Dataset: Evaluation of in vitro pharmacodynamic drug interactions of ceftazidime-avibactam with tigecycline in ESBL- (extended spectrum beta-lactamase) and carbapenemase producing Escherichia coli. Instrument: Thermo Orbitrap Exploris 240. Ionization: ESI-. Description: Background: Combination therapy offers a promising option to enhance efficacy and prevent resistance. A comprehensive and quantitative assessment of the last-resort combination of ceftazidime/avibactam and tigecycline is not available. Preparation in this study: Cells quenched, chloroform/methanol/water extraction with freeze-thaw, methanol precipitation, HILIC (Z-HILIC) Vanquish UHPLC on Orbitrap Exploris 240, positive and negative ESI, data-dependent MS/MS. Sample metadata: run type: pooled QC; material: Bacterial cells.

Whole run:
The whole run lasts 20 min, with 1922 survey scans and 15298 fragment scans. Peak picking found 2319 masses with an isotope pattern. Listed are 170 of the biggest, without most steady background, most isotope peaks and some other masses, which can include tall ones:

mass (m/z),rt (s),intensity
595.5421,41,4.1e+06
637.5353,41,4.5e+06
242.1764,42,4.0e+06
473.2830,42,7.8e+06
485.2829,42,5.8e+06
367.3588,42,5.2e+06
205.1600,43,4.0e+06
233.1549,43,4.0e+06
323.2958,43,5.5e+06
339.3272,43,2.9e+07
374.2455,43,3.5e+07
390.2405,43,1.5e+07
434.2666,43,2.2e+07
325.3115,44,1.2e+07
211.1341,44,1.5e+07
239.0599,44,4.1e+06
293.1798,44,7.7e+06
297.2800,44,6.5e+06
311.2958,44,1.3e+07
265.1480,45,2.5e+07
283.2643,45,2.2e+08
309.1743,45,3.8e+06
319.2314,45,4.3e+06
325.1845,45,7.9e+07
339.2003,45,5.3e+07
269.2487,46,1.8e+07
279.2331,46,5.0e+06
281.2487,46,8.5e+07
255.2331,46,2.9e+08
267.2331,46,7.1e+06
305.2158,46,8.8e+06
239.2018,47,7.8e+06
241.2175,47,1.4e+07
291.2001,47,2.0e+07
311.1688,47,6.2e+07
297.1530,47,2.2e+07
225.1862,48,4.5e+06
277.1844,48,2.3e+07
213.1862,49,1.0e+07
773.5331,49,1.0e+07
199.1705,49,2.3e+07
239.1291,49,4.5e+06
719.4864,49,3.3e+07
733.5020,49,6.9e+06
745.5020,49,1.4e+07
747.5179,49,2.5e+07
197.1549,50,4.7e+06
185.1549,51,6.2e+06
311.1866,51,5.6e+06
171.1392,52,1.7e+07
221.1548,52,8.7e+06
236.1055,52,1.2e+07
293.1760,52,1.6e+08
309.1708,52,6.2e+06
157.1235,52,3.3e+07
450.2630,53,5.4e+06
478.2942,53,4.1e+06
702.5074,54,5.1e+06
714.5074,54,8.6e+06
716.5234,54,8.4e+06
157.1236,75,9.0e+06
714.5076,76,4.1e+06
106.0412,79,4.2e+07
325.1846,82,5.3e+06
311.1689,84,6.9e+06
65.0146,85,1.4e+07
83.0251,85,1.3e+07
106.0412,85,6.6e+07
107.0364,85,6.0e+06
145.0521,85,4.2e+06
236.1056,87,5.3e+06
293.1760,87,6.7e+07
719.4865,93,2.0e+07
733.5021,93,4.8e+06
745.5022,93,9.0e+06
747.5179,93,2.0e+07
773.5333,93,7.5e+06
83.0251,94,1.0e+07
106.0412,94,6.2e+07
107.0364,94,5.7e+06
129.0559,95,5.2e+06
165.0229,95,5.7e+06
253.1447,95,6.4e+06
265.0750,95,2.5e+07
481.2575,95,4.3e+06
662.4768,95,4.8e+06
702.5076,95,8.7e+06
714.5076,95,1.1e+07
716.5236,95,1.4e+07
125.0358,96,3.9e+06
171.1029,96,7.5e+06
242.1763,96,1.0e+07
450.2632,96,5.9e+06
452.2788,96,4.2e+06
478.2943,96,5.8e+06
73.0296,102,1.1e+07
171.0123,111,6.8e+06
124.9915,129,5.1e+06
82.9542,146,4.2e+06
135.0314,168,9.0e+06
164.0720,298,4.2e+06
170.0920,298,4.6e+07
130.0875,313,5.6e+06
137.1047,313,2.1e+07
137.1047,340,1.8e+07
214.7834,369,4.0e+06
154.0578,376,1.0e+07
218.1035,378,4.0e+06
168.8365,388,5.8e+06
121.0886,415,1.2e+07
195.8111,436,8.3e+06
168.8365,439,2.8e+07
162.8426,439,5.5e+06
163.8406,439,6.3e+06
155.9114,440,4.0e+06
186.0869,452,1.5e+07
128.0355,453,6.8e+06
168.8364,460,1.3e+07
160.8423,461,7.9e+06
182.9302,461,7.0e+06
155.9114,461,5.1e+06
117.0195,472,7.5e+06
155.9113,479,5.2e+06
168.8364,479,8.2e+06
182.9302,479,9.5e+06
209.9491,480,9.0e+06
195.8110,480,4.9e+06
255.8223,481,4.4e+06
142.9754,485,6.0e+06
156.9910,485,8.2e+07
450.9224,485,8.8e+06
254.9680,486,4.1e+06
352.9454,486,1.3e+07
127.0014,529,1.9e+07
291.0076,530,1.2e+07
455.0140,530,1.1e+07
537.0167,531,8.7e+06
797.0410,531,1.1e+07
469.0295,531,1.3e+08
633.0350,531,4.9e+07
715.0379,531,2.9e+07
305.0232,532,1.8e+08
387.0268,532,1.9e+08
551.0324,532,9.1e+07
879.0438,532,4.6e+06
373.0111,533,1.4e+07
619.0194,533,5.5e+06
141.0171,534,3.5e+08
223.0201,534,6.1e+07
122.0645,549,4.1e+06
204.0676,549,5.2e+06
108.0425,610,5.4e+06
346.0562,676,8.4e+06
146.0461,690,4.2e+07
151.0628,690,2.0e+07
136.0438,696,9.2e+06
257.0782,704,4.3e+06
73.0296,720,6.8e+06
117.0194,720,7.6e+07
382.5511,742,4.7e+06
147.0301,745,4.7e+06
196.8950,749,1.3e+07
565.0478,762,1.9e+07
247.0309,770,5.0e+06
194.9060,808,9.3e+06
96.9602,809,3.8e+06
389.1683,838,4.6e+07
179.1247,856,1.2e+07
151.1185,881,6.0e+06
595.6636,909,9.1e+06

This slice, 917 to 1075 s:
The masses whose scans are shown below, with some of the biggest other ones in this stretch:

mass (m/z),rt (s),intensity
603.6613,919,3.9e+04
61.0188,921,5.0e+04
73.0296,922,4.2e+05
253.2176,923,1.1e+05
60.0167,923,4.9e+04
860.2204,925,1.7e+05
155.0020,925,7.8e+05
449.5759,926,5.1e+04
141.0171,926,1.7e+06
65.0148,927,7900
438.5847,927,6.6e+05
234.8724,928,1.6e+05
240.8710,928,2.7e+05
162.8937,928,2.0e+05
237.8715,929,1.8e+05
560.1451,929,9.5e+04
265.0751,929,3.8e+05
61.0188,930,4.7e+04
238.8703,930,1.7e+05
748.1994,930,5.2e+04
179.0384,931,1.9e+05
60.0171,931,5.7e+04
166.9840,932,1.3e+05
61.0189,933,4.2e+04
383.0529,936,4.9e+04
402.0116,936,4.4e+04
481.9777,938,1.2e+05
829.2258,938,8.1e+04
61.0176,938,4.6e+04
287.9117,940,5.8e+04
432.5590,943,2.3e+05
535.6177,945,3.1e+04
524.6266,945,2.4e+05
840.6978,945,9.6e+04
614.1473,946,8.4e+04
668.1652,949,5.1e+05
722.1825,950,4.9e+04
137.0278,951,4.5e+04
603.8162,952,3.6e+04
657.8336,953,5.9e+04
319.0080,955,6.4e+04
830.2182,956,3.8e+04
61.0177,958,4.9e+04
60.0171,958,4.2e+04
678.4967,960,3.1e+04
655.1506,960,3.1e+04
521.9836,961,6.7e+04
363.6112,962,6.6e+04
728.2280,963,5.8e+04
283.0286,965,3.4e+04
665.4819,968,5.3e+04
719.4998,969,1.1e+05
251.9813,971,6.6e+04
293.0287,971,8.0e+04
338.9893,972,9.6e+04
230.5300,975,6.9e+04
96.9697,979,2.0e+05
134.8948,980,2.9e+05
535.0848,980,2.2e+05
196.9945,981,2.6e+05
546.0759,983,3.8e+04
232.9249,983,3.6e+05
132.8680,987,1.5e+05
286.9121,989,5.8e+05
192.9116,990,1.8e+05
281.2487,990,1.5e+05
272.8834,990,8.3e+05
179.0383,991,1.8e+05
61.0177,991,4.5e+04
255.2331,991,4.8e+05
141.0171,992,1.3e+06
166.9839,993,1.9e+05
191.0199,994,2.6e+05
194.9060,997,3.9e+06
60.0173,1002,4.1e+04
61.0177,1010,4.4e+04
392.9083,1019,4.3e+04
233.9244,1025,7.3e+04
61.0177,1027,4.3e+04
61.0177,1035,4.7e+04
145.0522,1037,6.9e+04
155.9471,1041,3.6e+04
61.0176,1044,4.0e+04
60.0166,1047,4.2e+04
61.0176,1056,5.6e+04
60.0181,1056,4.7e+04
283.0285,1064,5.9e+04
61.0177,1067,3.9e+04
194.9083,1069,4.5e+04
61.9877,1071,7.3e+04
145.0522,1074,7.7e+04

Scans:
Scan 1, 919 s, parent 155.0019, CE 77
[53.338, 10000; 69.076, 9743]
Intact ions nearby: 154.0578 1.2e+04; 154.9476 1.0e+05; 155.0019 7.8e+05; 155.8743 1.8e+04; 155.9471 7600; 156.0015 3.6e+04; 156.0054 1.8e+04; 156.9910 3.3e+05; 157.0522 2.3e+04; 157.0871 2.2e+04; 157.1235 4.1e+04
Ion formula probably C3H7O5S-. A better scan would help confirm this.

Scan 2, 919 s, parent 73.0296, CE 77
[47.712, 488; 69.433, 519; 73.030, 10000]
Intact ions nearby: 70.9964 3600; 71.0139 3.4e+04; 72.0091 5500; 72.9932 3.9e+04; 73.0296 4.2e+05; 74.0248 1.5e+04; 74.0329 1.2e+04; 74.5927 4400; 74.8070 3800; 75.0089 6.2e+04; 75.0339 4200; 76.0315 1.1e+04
Ion formula probably C3H5O2-. A better scan would help confirm this.

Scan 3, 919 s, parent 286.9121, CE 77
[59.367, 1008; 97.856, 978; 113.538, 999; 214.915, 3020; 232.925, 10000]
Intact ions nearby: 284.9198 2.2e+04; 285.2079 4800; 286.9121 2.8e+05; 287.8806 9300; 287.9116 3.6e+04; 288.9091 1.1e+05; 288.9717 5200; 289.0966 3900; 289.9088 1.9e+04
Likely inorganic or metal-containing ion. A better scan would help confirm this. Confidence 0.78.

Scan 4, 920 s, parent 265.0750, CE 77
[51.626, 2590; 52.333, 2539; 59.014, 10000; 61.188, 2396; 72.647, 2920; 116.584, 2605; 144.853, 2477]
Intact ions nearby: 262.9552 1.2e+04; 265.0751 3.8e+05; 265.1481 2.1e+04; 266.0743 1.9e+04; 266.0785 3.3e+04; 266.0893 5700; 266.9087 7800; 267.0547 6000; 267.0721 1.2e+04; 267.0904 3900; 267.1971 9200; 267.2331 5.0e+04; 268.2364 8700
The ion is C10H17O6S-. A better scan would help confirm this. Some main peaks are unassigned, so the spectrum may be mixed.

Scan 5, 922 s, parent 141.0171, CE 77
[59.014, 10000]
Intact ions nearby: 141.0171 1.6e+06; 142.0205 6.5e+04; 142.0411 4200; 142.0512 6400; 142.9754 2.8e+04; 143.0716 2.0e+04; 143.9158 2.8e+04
Reads as salt cluster ion (C4H6O4Na-). A better scan would help confirm this. Confidence 0.95.

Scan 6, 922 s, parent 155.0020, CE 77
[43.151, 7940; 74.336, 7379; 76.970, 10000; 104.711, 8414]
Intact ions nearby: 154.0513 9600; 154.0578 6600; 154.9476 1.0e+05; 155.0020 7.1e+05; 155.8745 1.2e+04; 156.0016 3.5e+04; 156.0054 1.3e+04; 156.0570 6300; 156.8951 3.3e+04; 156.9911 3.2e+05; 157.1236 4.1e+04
The ion is C3H7O5S-. A better scan would help confirm this.

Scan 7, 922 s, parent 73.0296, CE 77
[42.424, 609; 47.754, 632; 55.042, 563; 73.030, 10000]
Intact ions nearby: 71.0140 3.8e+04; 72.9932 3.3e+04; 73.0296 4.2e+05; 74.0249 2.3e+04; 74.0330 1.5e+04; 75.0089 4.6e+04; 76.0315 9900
Ion formula probably C3H5O2-. A better scan would help confirm this.

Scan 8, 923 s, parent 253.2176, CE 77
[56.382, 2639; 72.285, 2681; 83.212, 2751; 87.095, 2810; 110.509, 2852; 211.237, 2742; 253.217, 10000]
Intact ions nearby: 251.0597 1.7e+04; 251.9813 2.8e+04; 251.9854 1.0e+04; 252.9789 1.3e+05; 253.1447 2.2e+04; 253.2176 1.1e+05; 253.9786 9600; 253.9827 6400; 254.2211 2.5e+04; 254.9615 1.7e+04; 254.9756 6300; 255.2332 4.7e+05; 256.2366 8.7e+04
The ion is C16H29O2-. A better scan would help confirm this. Some main peaks are unassigned, so the spectrum may be mixed. The spectrum may be mixed.

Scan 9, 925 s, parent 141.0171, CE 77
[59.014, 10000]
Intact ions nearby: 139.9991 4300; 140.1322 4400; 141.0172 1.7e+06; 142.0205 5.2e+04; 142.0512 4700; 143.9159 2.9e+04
Reads as salt cluster ion (C4H6O4Na-). A better scan would help confirm this. Confidence 0.95.

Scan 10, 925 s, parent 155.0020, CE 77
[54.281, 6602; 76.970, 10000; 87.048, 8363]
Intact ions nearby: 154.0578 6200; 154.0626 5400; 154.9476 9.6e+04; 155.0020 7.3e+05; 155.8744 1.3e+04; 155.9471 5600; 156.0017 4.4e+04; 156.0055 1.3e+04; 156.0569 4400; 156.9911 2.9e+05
Ion formula probably C3H7O5S-. A better scan would help confirm this.

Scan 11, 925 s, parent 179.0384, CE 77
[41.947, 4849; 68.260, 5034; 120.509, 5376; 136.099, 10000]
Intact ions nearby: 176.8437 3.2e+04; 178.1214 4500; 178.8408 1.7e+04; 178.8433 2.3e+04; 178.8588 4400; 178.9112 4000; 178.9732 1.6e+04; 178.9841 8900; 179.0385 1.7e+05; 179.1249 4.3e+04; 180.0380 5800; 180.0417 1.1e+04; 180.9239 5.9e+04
Ion formula probably C6H11O4S-. Another ion of the same compound would help confirm this. Some main peaks are unassigned, so the spectrum may be mixed.

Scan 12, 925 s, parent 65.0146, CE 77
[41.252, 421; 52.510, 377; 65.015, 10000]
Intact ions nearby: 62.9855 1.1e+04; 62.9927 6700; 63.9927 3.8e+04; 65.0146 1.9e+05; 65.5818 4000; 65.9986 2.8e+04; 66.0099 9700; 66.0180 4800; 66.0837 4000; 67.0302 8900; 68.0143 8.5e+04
Ion formula probably C3HN2-. A better scan would help confirm this.

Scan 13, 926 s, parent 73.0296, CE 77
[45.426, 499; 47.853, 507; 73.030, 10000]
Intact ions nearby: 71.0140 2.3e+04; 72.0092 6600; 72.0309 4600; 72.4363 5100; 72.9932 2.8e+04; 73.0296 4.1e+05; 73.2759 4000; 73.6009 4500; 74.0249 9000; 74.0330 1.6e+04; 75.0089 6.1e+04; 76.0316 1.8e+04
The ion is C3H5O2-. A better scan would help confirm this.

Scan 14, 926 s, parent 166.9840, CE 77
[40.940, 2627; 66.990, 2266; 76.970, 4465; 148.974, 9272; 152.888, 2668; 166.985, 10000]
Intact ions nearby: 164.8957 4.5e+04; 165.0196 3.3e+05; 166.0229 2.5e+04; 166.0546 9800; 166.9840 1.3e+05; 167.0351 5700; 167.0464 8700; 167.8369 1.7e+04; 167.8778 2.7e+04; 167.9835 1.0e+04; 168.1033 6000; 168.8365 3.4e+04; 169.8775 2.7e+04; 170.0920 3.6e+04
Likely inorganic or metal-containing ion. Confidence 0.65.

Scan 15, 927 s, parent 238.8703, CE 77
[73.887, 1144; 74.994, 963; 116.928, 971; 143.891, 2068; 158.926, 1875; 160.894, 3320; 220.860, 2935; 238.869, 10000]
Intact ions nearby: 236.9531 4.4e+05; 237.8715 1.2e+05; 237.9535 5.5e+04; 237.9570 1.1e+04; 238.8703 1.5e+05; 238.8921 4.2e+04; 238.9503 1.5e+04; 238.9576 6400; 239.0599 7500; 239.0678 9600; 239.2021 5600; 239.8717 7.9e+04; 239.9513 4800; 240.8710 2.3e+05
Likely inorganic or metal-containing ion. Confidence 0.80.

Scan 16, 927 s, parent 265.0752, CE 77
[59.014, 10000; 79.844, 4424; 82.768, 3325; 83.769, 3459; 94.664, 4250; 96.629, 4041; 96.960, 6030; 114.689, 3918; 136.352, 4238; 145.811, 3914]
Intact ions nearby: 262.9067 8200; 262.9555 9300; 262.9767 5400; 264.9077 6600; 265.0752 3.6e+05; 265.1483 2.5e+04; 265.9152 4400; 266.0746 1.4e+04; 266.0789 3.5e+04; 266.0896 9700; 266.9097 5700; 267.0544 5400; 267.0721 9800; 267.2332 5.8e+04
The ion is C10H17O6S-. Some main peaks are unassigned, so the spectrum may be mixed.

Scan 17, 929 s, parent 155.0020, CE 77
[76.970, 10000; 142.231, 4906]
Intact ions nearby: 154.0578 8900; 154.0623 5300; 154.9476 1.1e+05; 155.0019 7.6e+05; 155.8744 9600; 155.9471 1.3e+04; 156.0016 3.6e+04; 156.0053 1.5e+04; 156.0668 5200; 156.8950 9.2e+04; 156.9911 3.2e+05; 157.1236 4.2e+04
The ion is C3H7O5S-. A better scan would help confirm this. Confidence 0.91.
Chance of each structure for C3H8O5S [M-H]-: methyl 2,2-dihydroxyethanesulfonate, COS(=O)(=O)CC(O)O, p=6%; 2-hydroxypropan-2-yl hydrogen sulfate, CC(C)(O)OS(=O)(=O)O, p=4%; 2,2-dihydroxypropane-1-sulfonic acid, CC(O)(O)CS(=O)(=O)O, p=3%; LLQ, O=S(=O)(O)CC(O)CO, p=3%; other, p=84%
Peak formulas, by exact mass: m/z 76.970 CHO2S-

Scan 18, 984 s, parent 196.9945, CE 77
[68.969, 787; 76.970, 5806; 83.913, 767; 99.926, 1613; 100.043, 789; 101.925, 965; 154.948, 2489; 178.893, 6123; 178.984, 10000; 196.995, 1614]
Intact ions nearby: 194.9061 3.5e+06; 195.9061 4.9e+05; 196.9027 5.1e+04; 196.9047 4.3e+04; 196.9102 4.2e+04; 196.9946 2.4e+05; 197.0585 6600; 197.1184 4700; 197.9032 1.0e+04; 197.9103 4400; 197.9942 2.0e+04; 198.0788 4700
Likely inorganic or metal-containing ion. Confidence 0.80.

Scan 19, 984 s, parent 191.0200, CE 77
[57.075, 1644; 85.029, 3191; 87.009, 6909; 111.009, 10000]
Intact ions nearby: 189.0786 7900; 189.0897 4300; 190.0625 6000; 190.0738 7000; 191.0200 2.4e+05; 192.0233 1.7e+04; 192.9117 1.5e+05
[M-H]- of C6H8O7; probably Citric acid, O=C(O)CC(O)(CC(=O)O)C(=O)O or a near isomer. Confidence 0.72. Likely class: Carboxylic acids and derivatives.
Chance of each structure for C6H8O7 [M-H]-: Citric acid, O=C(O)CC(O)(CC(=O)O)C(=O)O, p=45%; other, p=55%
Peak formulas, by exact mass: m/z 111.009 C5H3O3-; m/z 87.009 C3H3O3-; m/z 85.029 C4H5O2-

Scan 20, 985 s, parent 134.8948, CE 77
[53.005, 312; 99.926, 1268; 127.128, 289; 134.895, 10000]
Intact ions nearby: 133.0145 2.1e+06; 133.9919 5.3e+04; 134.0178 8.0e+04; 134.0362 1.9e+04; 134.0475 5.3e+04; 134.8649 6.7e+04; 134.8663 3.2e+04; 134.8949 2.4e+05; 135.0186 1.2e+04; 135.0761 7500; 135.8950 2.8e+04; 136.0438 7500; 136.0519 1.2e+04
Likely inorganic or metal-containing ion. A better scan would help confirm this. Confidence 0.78.

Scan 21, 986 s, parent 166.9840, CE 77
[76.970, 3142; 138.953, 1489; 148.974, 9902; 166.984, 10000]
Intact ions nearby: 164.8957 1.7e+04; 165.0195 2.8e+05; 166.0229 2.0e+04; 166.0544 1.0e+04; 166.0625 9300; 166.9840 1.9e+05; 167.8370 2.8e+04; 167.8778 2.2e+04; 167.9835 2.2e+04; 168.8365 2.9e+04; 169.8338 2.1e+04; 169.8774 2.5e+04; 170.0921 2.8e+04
Likely inorganic or metal-containing ion. Confidence 0.80.

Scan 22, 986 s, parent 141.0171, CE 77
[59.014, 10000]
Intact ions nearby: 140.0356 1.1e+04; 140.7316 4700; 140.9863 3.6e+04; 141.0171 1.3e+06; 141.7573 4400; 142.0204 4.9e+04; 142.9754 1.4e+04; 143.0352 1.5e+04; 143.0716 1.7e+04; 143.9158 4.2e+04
Ion formula probably C4H6NaO4-. Another ion of the same compound would help confirm this. Confidence 0.81.
Peak formulas, by exact mass: m/z 59.014 C2H3O2-

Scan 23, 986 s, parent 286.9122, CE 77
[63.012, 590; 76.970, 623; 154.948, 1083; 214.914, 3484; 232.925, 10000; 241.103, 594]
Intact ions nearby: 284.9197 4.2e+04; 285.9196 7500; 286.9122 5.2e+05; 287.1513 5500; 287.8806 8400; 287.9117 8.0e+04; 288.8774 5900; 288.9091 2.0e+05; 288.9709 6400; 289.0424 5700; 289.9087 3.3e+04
Likely inorganic or metal-containing ion. A better scan would help confirm this. Confidence 0.78.

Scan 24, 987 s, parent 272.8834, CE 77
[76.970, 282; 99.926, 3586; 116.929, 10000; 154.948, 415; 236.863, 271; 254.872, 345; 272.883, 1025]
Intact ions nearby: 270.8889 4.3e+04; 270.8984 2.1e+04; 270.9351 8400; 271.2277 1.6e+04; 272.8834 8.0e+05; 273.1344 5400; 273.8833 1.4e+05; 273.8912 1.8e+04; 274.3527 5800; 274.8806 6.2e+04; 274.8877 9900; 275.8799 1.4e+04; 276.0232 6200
Likely inorganic or metal-containing ion. A better scan would help confirm this. Confidence 0.78.

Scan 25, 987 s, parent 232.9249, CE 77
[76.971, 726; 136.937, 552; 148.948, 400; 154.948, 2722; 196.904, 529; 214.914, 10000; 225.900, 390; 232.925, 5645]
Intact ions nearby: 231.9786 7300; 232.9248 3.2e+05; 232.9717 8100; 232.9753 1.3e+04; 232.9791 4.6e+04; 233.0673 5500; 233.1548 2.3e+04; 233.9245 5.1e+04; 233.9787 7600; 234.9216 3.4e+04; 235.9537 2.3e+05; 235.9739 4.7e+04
Likely inorganic or metal-containing ion. Confidence 0.80.

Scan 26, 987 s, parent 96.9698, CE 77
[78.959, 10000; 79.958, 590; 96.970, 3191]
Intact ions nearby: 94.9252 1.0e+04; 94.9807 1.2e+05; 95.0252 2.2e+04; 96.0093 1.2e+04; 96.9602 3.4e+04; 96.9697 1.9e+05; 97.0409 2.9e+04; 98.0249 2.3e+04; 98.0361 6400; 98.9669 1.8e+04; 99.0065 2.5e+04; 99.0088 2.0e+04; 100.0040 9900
Ion formula probably CH2ClO3-. A better scan would help confirm this. Confidence 0.88.
Chance of each structure for CH3ClO3 [M-H]-: chloromethanetriol, OC(O)(O)Cl, p=21%; other, p=79%
Peak formulas, by exact mass: m/z 96.970 CH2ClO3- precursor; m/z 78.959 CClO2-

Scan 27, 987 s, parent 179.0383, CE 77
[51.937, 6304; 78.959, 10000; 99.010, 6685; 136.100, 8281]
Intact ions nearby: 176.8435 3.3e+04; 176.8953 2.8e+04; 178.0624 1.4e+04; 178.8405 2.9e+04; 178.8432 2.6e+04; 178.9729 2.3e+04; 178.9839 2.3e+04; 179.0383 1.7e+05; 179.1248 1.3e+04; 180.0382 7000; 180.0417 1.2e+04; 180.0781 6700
Ion formula probably C6H11O4S-. A better scan would help confirm this. Some main peaks are unassigned, so the spectrum may be mixed.

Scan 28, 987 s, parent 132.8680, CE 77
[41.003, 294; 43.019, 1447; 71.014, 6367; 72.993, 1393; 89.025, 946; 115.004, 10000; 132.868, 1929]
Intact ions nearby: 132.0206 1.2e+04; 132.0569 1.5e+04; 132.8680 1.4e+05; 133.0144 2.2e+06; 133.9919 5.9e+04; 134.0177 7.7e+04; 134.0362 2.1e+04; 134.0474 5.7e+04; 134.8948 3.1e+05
Unknown. The spectrum may be mixed.

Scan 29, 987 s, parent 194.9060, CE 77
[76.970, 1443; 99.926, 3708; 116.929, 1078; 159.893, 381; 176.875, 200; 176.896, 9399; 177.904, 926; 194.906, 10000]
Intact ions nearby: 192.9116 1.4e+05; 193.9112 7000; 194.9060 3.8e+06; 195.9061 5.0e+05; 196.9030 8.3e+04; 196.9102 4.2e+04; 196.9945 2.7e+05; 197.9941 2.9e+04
Likely inorganic or metal-containing ion. Confidence 0.80.

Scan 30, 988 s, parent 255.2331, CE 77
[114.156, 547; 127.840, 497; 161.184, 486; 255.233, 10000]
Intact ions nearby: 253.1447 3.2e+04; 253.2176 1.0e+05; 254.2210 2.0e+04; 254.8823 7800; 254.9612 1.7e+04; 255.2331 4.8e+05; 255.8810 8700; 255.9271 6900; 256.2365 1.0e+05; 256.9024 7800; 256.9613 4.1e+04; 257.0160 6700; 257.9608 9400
Ion formula probably C16H31O2-.

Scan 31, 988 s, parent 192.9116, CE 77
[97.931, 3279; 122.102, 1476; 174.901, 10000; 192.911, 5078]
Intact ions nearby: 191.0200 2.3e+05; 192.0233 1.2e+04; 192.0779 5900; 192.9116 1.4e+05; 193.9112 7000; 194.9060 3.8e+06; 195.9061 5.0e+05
Likely inorganic or metal-containing ion. A better scan would help confirm this. Confidence 0.78.

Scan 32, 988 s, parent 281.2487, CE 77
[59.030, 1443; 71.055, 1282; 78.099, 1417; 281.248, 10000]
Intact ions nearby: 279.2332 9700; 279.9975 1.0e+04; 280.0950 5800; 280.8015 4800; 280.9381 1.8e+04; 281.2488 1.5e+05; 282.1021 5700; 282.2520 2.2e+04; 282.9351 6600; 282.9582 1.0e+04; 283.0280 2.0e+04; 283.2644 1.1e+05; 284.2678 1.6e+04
The ion is C18H33O2-.

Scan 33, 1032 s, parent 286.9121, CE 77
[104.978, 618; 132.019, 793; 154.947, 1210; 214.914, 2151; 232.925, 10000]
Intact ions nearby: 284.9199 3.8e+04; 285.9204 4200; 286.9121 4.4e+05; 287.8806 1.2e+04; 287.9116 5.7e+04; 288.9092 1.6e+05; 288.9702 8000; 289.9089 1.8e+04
Likely inorganic or metal-containing ion. A better scan would help confirm this. Confidence 0.78.

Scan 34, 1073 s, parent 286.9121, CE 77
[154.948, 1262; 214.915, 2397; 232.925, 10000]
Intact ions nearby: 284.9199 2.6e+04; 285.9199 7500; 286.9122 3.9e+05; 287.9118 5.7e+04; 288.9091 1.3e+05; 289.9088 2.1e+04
Likely inorganic or metal-containing ion. A better scan would help confirm this. Confidence 0.78.

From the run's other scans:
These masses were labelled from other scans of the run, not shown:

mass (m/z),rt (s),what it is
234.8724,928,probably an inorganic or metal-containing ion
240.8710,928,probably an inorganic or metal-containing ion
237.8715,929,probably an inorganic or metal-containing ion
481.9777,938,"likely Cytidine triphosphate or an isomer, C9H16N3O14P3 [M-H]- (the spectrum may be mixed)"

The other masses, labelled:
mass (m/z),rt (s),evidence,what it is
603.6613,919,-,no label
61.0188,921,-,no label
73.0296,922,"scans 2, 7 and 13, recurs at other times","tentatively C3H5O2- (perhaps background, or a peak's tail)"
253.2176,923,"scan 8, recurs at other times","probably C16H29O2- (the spectrum may be mixed) (perhaps background, or a peak's tail)"
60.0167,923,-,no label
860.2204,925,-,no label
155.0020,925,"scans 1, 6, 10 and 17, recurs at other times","tentatively C3H7O5S- (perhaps background, or a peak's tail)"
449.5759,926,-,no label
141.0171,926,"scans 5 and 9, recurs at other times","probably a salt cluster ion (perhaps background, or a peak's tail)"
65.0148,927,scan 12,tentatively C3HN2-
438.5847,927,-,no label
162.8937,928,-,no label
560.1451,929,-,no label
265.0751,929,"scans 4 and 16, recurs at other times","probably C10H17O6S- (the spectrum may be mixed) (perhaps background, or a peak's tail)"
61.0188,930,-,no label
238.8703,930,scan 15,probably an inorganic or metal-containing ion
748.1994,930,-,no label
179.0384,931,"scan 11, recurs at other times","tentatively C6H11O4S- (the spectrum may be mixed) (perhaps background, or a peak's tail)"
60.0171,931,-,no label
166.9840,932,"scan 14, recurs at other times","probably an inorganic or metal-containing ion (perhaps background, or a peak's tail)"
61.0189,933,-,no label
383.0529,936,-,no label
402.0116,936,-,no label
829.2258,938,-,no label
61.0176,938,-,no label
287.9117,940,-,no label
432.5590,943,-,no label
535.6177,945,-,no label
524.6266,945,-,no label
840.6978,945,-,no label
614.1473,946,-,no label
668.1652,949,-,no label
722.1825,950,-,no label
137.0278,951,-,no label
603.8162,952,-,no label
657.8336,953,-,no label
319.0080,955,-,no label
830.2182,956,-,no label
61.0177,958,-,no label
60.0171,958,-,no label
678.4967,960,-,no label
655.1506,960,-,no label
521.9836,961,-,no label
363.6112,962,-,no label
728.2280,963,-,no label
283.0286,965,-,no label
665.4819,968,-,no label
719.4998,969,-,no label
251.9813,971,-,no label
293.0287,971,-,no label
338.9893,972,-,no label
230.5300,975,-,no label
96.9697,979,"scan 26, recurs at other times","tentatively CH2ClO3- (perhaps background, or a peak's tail)"
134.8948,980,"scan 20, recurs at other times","probably an inorganic or metal-containing ion (perhaps background, or a peak's tail)"
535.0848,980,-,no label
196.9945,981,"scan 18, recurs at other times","probably an inorganic or metal-containing ion (perhaps background, or a peak's tail)"
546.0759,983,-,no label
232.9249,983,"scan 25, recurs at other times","probably an inorganic or metal-containing ion (perhaps background, or a peak's tail)"
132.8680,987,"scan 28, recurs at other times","no label (perhaps background, or a peak's tail)"
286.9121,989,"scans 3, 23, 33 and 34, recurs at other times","probably an inorganic or metal-containing ion (perhaps background, or a peak's tail)"
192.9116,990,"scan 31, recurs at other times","probably an inorganic or metal-containing ion (perhaps background, or a peak's tail)"
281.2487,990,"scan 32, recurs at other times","probably C18H33O2- (perhaps background, or a peak's tail)"
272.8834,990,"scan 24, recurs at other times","probably an inorganic or metal-containing ion (perhaps background, or a peak's tail)"
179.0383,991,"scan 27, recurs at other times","tentatively C6H11O4S- (the spectrum may be mixed) (perhaps background, or a peak's tail)"
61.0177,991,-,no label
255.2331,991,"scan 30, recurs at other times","tentatively C16H31O2- (perhaps background, or a peak's tail)"
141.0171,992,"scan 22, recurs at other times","tentatively C4H6NaO4- (perhaps background, or a peak's tail)"
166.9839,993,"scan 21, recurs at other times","probably an inorganic or metal-containing ion (perhaps background, or a peak's tail)"
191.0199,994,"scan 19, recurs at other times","likely Citric acid or an isomer, C6H8O7 [M-H]- (perhaps background, or a peak's tail)"
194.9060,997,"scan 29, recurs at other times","probably an inorganic or metal-containing ion (perhaps background, or a peak's tail)"
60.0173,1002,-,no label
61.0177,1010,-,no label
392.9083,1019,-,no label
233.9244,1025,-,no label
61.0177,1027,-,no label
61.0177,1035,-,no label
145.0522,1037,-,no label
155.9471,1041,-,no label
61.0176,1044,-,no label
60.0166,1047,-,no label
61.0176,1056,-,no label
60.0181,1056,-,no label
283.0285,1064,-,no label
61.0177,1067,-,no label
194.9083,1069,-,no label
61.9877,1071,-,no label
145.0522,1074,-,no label